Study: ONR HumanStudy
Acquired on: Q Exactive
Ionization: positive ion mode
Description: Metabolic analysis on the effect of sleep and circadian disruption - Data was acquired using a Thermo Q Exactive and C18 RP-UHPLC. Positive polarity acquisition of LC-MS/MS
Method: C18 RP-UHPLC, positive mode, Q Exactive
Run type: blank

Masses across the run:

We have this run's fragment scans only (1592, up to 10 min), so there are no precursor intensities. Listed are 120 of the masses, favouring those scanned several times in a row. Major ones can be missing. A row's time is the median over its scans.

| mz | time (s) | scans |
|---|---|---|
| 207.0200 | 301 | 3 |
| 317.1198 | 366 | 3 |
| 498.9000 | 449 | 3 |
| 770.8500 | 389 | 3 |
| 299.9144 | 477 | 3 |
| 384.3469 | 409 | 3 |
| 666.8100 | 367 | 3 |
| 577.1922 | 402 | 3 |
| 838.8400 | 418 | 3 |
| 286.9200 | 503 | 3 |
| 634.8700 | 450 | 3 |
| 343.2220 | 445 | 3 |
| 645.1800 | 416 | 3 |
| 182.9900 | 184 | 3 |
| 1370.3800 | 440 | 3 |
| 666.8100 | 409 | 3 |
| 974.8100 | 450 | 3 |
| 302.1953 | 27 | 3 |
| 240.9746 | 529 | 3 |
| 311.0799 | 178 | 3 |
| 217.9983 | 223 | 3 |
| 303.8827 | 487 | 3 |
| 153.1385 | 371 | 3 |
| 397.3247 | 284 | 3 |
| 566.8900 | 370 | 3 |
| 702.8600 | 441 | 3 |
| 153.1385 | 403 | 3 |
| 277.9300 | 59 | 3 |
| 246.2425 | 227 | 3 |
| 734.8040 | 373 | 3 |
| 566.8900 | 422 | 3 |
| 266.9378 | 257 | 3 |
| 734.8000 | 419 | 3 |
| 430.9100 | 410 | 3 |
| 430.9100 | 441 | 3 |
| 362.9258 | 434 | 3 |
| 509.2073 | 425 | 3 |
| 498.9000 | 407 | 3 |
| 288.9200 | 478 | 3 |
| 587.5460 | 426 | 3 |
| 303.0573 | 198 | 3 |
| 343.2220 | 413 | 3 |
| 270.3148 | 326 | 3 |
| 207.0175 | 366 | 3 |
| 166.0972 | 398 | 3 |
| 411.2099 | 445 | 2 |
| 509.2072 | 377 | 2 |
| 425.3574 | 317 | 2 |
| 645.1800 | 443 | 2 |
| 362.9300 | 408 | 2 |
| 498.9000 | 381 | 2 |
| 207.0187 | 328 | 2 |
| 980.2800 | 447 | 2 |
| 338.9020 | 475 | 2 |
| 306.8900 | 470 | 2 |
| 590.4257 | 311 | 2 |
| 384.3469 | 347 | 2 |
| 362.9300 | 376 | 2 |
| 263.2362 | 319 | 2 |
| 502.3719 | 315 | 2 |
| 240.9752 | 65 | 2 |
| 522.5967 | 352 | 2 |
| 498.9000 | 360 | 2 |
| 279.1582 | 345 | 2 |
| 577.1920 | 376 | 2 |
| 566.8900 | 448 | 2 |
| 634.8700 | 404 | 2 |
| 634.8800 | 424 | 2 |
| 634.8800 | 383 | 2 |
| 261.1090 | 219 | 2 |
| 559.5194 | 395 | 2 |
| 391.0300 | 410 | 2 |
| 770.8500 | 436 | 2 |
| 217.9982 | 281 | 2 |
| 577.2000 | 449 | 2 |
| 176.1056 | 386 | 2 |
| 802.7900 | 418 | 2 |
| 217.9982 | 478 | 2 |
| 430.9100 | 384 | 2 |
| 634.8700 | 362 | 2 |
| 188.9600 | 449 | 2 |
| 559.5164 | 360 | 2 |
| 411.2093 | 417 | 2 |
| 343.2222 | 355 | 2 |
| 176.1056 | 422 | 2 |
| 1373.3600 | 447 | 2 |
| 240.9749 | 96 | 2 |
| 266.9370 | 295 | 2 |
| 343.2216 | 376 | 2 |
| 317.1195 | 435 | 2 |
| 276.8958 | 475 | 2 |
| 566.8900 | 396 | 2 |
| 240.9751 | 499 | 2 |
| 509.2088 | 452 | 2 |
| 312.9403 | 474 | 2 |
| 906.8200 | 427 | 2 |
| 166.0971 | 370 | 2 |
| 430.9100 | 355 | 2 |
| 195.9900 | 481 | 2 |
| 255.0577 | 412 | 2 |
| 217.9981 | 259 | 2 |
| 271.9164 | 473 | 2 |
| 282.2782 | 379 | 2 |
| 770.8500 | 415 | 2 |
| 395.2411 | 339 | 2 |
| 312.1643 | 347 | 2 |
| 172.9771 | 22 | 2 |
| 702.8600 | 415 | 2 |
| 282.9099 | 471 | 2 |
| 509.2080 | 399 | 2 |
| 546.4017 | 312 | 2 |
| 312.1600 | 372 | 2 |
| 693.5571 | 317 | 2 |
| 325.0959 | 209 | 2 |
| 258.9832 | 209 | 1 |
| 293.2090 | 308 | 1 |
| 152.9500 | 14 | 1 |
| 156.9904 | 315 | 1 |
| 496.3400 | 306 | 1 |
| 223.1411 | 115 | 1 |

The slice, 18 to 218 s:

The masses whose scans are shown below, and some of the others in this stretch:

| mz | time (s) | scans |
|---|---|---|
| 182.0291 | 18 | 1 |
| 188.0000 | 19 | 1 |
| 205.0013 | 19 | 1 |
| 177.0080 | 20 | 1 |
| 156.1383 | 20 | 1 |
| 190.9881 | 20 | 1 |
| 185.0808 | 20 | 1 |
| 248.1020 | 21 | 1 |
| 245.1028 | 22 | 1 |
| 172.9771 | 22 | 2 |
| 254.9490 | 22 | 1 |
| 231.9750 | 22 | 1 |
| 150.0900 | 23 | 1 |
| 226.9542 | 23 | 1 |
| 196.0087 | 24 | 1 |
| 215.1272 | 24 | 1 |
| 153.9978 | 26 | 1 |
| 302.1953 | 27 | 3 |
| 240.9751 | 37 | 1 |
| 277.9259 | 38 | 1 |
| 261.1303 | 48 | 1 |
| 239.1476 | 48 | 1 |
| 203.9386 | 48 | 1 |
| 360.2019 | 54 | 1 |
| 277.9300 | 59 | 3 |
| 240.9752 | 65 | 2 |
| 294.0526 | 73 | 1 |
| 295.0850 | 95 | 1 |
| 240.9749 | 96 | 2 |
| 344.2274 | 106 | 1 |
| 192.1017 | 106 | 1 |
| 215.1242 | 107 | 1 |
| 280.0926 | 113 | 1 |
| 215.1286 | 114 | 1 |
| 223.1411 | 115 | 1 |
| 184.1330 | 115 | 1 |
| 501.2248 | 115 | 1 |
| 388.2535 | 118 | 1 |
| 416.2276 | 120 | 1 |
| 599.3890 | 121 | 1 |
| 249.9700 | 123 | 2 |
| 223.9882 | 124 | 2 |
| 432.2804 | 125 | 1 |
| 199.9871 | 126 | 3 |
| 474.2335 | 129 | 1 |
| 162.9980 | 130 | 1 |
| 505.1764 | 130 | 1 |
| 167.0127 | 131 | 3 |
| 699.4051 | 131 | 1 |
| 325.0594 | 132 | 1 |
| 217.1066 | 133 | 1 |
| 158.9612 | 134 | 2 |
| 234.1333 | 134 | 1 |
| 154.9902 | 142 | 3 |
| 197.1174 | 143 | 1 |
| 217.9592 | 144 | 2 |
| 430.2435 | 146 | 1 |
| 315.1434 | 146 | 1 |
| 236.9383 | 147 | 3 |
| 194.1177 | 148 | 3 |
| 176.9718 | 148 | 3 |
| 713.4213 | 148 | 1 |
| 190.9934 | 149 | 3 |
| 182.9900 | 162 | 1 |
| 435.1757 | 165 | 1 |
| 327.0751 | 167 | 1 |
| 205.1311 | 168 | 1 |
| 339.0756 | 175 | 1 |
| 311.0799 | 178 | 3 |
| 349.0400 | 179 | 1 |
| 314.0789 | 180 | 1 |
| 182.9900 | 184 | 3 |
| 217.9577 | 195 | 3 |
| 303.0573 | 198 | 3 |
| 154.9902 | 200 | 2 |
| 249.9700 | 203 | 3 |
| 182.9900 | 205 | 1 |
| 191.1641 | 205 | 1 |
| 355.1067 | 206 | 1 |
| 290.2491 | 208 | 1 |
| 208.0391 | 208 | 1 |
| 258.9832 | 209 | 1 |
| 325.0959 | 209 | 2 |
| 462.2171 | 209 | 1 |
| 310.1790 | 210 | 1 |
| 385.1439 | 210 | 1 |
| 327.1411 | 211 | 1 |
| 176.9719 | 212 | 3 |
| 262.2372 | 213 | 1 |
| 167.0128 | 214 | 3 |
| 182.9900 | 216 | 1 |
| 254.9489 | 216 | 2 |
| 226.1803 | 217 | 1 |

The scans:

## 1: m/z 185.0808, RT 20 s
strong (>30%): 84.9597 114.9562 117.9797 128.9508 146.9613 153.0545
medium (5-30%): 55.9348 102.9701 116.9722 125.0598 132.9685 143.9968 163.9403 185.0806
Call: Composition C9H13O4+; not identified further. This scan alone may not settle the call. Some main peaks are unassigned, so the spectrum may be mixed.

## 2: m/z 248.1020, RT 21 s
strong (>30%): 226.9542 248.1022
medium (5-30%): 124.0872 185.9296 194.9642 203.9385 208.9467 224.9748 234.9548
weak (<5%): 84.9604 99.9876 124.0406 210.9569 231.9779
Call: Composition C12H14N3O3+; not identified further. This scan alone may not settle the call.

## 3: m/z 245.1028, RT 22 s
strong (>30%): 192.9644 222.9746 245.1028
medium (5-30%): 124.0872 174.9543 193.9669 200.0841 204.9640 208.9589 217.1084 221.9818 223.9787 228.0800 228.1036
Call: Ion formula probably C11H17O6+. This scan alone may not settle the call. Some main peaks are unassigned, so the spectrum may be mixed.

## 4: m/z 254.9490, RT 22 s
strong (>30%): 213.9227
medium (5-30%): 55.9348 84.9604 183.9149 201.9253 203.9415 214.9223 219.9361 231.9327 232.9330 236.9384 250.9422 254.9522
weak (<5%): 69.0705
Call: Likely inorganic or metal-containing ion.

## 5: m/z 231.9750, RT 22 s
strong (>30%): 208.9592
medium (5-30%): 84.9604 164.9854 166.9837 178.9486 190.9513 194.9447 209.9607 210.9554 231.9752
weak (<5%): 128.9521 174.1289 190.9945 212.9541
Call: Likely inorganic or metal-containing ion.

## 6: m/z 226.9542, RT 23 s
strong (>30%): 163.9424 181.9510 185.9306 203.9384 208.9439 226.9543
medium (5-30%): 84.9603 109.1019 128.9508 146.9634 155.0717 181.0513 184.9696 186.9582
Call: Likely salt cluster ion.

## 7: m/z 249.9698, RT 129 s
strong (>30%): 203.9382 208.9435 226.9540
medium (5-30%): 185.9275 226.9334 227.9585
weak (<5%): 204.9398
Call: Likely inorganic or metal-containing ion.

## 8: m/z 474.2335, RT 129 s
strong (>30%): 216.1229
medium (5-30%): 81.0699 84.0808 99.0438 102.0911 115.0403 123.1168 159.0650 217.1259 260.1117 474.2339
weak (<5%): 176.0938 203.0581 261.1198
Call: Ion formula probably C22H36NO10+.
Peak formulas, by exact mass:
- 474.2339 C22H36NO10+ (precursor)
- 260.1117 C11H18NO6+
- 216.1229 C10H18NO4+
- 159.0650 C7H11O4+
- 123.1168 C9H15+
- 115.0403 C5H7O3+
- 102.0911 C5H12NO+
- 99.0438 C5H7O2+
- 84.0808 C5H10N+
- 81.0699 C6H9+

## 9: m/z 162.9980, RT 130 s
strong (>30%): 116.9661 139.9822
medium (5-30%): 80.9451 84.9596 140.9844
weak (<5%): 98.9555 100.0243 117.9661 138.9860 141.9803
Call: Likely inorganic or metal-containing ion.

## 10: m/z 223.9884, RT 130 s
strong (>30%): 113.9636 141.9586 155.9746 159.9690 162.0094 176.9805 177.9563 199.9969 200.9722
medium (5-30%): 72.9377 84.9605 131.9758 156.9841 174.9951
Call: Likely inorganic or metal-containing ion.

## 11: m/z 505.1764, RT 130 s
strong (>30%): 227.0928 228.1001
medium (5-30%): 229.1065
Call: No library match. Candidate ion formulas, none certain: C18H33O16+, score 0.23.

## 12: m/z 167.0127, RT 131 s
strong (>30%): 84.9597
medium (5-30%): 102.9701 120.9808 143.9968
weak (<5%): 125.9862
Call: Likely inorganic or metal-containing ion.

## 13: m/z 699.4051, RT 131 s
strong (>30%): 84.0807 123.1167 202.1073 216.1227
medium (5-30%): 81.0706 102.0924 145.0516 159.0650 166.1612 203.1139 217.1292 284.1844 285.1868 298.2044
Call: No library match. Formula: undetermined.

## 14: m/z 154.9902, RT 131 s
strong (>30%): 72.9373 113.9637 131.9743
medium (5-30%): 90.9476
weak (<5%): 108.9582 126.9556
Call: Likely inorganic or metal-containing ion.

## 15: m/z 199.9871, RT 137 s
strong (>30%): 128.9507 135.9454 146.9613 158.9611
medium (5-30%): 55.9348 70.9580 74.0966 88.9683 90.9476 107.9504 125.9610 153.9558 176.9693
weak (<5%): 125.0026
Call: Likely inorganic or metal-containing ion.

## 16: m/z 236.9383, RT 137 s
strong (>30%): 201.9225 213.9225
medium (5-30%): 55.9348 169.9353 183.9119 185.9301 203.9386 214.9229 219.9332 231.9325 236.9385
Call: Likely inorganic or metal-containing ion.

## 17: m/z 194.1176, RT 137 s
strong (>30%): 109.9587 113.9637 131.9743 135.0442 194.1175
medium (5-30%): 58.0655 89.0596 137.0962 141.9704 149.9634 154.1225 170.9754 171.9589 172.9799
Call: Ion formula probably C11H16NO2+. Some main peaks are unassigned, so the spectrum may be mixed.

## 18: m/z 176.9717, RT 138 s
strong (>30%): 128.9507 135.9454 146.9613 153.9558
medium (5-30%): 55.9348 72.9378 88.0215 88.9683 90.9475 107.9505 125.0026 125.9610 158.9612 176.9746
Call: Likely inorganic or metal-containing ion.

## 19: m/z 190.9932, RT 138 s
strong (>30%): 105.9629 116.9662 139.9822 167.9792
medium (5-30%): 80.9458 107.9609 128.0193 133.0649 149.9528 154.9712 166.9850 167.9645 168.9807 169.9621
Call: Likely inorganic or metal-containing ion.

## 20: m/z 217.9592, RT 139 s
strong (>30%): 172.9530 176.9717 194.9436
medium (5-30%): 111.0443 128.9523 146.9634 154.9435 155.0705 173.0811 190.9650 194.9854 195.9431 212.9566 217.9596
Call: Likely inorganic or metal-containing ion.

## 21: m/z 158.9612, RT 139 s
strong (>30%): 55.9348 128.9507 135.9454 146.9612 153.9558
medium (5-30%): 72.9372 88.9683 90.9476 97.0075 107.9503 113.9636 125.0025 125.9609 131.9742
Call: Likely inorganic or metal-containing ion.

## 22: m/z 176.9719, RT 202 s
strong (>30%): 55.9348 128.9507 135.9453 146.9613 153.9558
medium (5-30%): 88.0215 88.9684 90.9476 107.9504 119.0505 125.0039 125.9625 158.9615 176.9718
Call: Likely inorganic or metal-containing ion.

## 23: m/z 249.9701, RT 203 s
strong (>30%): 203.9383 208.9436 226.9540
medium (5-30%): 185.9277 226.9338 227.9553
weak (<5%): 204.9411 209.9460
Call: Likely inorganic or metal-containing ion.

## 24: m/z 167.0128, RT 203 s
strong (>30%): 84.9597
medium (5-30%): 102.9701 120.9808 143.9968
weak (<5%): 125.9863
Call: Likely inorganic or metal-containing ion.

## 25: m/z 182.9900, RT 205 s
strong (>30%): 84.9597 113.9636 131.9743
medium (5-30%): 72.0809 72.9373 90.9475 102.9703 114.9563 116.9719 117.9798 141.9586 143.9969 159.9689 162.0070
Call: Likely inorganic or metal-containing ion.

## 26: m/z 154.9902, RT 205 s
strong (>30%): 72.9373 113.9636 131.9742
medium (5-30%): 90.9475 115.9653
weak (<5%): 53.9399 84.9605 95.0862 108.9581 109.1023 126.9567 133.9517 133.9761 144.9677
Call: Likely inorganic or metal-containing ion.

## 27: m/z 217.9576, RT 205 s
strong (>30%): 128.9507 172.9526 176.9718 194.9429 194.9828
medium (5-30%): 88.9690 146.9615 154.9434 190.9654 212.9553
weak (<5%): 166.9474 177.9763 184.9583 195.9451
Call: Likely inorganic or metal-containing ion.

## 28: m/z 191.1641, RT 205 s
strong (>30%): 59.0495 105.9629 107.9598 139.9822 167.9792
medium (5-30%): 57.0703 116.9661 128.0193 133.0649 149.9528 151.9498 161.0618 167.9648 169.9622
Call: Ion formula probably C10H23O3+. Some main peaks are unassigned, so the spectrum may be mixed.

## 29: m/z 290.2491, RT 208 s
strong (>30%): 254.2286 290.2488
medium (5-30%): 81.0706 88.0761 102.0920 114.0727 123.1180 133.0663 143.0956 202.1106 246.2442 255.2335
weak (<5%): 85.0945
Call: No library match. Formula: undetermined. Mass differences fit 2 H2O to 254.2286.

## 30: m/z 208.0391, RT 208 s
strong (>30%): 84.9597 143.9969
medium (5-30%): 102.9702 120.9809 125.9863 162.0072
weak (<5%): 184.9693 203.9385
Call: Likely calcium adduct ion: CaC7H10N3O2+.

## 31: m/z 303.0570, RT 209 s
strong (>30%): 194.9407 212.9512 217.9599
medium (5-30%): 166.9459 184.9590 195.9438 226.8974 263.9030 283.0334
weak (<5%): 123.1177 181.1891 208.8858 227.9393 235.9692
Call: Likely inorganic or metal-containing ion.

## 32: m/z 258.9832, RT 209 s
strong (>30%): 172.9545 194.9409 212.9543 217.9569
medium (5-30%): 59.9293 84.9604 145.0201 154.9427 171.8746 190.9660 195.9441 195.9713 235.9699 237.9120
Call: Likely inorganic or metal-containing ion.

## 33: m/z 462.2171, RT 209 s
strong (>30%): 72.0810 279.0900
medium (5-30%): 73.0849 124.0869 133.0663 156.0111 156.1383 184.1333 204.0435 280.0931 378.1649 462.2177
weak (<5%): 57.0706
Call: Ion formula probably C22H32N5O4S+.
Peak formulas, by exact mass:
- 462.2177 C22H32N5O4S+ (precursor)
- 279.0900 C12H15N4O2S+
- 184.1333 C10H18NO2+
- 156.1383 C9H18NO+
- 156.0111 C6H6NO2S+
- 124.0869 C6H10N3+
- 72.0810 C4H10N+
- 57.0706 C4H9+

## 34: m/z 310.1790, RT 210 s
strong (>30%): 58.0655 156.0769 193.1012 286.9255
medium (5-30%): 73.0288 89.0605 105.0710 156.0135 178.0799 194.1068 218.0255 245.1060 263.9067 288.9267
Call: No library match. Formula: undetermined.

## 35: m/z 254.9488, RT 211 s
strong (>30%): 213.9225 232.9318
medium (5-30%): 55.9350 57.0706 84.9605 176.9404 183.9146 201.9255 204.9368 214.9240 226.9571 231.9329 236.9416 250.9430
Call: Likely inorganic or metal-containing ion.

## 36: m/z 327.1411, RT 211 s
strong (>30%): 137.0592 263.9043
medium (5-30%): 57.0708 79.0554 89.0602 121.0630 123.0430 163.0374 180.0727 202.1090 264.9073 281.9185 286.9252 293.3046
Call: Ion formula probably C14H24NaO7+. This spectrum alone may not be enough to confirm it. Some main peaks are unassigned, so the spectrum may be mixed.

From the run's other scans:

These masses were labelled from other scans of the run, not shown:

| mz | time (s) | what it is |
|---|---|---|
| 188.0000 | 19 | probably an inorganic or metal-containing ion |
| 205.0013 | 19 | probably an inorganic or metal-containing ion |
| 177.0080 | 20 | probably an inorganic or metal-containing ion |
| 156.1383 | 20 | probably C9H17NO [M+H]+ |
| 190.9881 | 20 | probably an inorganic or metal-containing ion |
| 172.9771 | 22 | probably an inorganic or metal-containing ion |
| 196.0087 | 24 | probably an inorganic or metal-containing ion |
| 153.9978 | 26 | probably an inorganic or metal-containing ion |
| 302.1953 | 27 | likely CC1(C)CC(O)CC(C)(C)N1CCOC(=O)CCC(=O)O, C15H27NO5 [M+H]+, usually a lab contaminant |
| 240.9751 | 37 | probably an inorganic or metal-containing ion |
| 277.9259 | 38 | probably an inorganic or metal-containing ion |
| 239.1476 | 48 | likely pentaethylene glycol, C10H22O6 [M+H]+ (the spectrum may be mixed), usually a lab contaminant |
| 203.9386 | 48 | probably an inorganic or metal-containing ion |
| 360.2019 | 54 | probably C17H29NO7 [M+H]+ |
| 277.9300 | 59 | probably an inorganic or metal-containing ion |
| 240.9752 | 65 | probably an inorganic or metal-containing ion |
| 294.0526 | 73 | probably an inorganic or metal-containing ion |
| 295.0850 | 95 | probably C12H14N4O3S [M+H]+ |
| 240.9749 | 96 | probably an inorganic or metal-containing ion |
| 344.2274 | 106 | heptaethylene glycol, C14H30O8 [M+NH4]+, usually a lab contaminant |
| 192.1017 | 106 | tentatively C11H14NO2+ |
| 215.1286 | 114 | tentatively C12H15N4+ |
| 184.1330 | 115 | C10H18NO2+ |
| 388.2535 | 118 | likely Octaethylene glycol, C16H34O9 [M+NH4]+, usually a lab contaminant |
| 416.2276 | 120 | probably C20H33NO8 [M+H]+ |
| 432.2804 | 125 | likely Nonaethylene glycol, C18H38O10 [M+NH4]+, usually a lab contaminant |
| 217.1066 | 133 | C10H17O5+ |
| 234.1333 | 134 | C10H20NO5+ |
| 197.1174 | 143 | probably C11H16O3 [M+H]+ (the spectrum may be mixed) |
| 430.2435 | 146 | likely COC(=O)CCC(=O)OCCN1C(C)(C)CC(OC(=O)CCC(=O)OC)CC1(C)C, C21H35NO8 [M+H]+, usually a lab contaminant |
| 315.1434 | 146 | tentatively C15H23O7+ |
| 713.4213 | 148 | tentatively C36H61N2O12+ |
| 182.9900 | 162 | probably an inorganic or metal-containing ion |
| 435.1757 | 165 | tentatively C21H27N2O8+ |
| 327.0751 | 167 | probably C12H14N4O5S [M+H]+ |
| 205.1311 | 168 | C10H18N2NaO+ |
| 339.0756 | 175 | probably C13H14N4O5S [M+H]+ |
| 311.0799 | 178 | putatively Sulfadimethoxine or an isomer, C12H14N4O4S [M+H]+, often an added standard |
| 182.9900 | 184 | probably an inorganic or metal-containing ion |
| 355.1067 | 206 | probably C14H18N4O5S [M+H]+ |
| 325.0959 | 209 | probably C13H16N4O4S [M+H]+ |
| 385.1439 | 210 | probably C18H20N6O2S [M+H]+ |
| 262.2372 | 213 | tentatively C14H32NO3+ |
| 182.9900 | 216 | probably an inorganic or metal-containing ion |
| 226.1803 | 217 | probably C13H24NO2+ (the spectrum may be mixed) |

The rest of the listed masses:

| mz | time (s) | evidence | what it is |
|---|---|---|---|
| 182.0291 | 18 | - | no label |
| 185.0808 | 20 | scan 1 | probably C9H13O4+ (the spectrum may be mixed) |
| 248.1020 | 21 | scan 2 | probably C12H14N3O3+ |
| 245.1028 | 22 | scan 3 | tentatively C11H17O6+ (the spectrum may be mixed) |
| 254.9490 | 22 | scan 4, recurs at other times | probably an inorganic or metal-containing ion (perhaps background, or a peak's tail) |
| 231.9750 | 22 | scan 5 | probably an inorganic or metal-containing ion |
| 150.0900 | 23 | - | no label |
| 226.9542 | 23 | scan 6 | probably a salt cluster ion |
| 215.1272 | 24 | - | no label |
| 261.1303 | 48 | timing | probably [M+Na]+ of the molecule that gives 239.1476 (likely pentaethylene glycol), usually a lab contaminant |
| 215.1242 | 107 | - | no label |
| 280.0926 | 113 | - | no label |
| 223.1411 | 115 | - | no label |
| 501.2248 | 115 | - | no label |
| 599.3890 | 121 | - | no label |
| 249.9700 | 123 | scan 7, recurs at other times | probably an inorganic or metal-containing ion (perhaps background, or a peak's tail) |
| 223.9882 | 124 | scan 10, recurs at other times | probably an inorganic or metal-containing ion (perhaps background, or a peak's tail) |
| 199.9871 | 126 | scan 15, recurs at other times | probably an inorganic or metal-containing ion (perhaps background, or a peak's tail) |
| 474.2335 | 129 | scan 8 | tentatively C22H36NO10+ |
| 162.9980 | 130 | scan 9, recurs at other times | probably an inorganic or metal-containing ion (perhaps background, or a peak's tail) |
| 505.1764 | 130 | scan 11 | no label |
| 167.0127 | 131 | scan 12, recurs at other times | probably an inorganic or metal-containing ion (perhaps background, or a peak's tail) |
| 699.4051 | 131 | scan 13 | no label |
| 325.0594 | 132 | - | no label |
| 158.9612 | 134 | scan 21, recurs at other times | probably an inorganic or metal-containing ion (perhaps background, or a peak's tail) |
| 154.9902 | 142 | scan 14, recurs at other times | probably an inorganic or metal-containing ion (perhaps background, or a peak's tail) |
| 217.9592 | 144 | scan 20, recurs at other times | probably an inorganic or metal-containing ion (perhaps background, or a peak's tail) |
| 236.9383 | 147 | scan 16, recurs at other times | probably an inorganic or metal-containing ion (perhaps background, or a peak's tail) |
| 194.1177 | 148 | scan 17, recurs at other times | tentatively C11H16NO2+ (the spectrum may be mixed) (perhaps background, or a peak's tail) |
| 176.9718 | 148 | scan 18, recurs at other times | probably an inorganic or metal-containing ion (perhaps background, or a peak's tail) |
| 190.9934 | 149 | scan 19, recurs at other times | probably an inorganic or metal-containing ion (perhaps background, or a peak's tail) |
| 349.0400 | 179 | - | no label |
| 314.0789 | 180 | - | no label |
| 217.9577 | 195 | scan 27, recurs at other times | probably an inorganic or metal-containing ion (perhaps background, or a peak's tail) |
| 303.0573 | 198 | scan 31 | probably an inorganic or metal-containing ion |
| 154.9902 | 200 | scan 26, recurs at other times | probably an inorganic or metal-containing ion (perhaps background, or a peak's tail) |
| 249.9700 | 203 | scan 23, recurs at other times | probably an inorganic or metal-containing ion (perhaps background, or a peak's tail) |
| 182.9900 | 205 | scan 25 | probably an inorganic or metal-containing ion |
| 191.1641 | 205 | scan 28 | tentatively C10H23O3+ (the spectrum may be mixed) |
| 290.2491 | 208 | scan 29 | no label |
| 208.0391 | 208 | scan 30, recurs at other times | probably a calcium adduct ion (perhaps background, or a peak's tail) |
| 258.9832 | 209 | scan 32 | probably an inorganic or metal-containing ion |
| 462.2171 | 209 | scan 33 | tentatively C22H32N5O4S+ |
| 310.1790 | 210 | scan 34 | no label |
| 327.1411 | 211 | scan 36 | tentatively C14H24NaO7+ (the spectrum may be mixed) |
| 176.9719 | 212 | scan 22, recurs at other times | probably an inorganic or metal-containing ion (perhaps background, or a peak's tail) |
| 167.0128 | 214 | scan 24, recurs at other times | probably an inorganic or metal-containing ion (perhaps background, or a peak's tail) |
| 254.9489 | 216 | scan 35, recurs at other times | probably an inorganic or metal-containing ion (perhaps background, or a peak's tail) |

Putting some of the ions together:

- At 48 s, 2 masses probably come from one molecule, likely pentaethylene glycol (C10H22O6), usually a lab contaminant: 239.1476 [M+H]+ and 261.1303 [M+Na]+.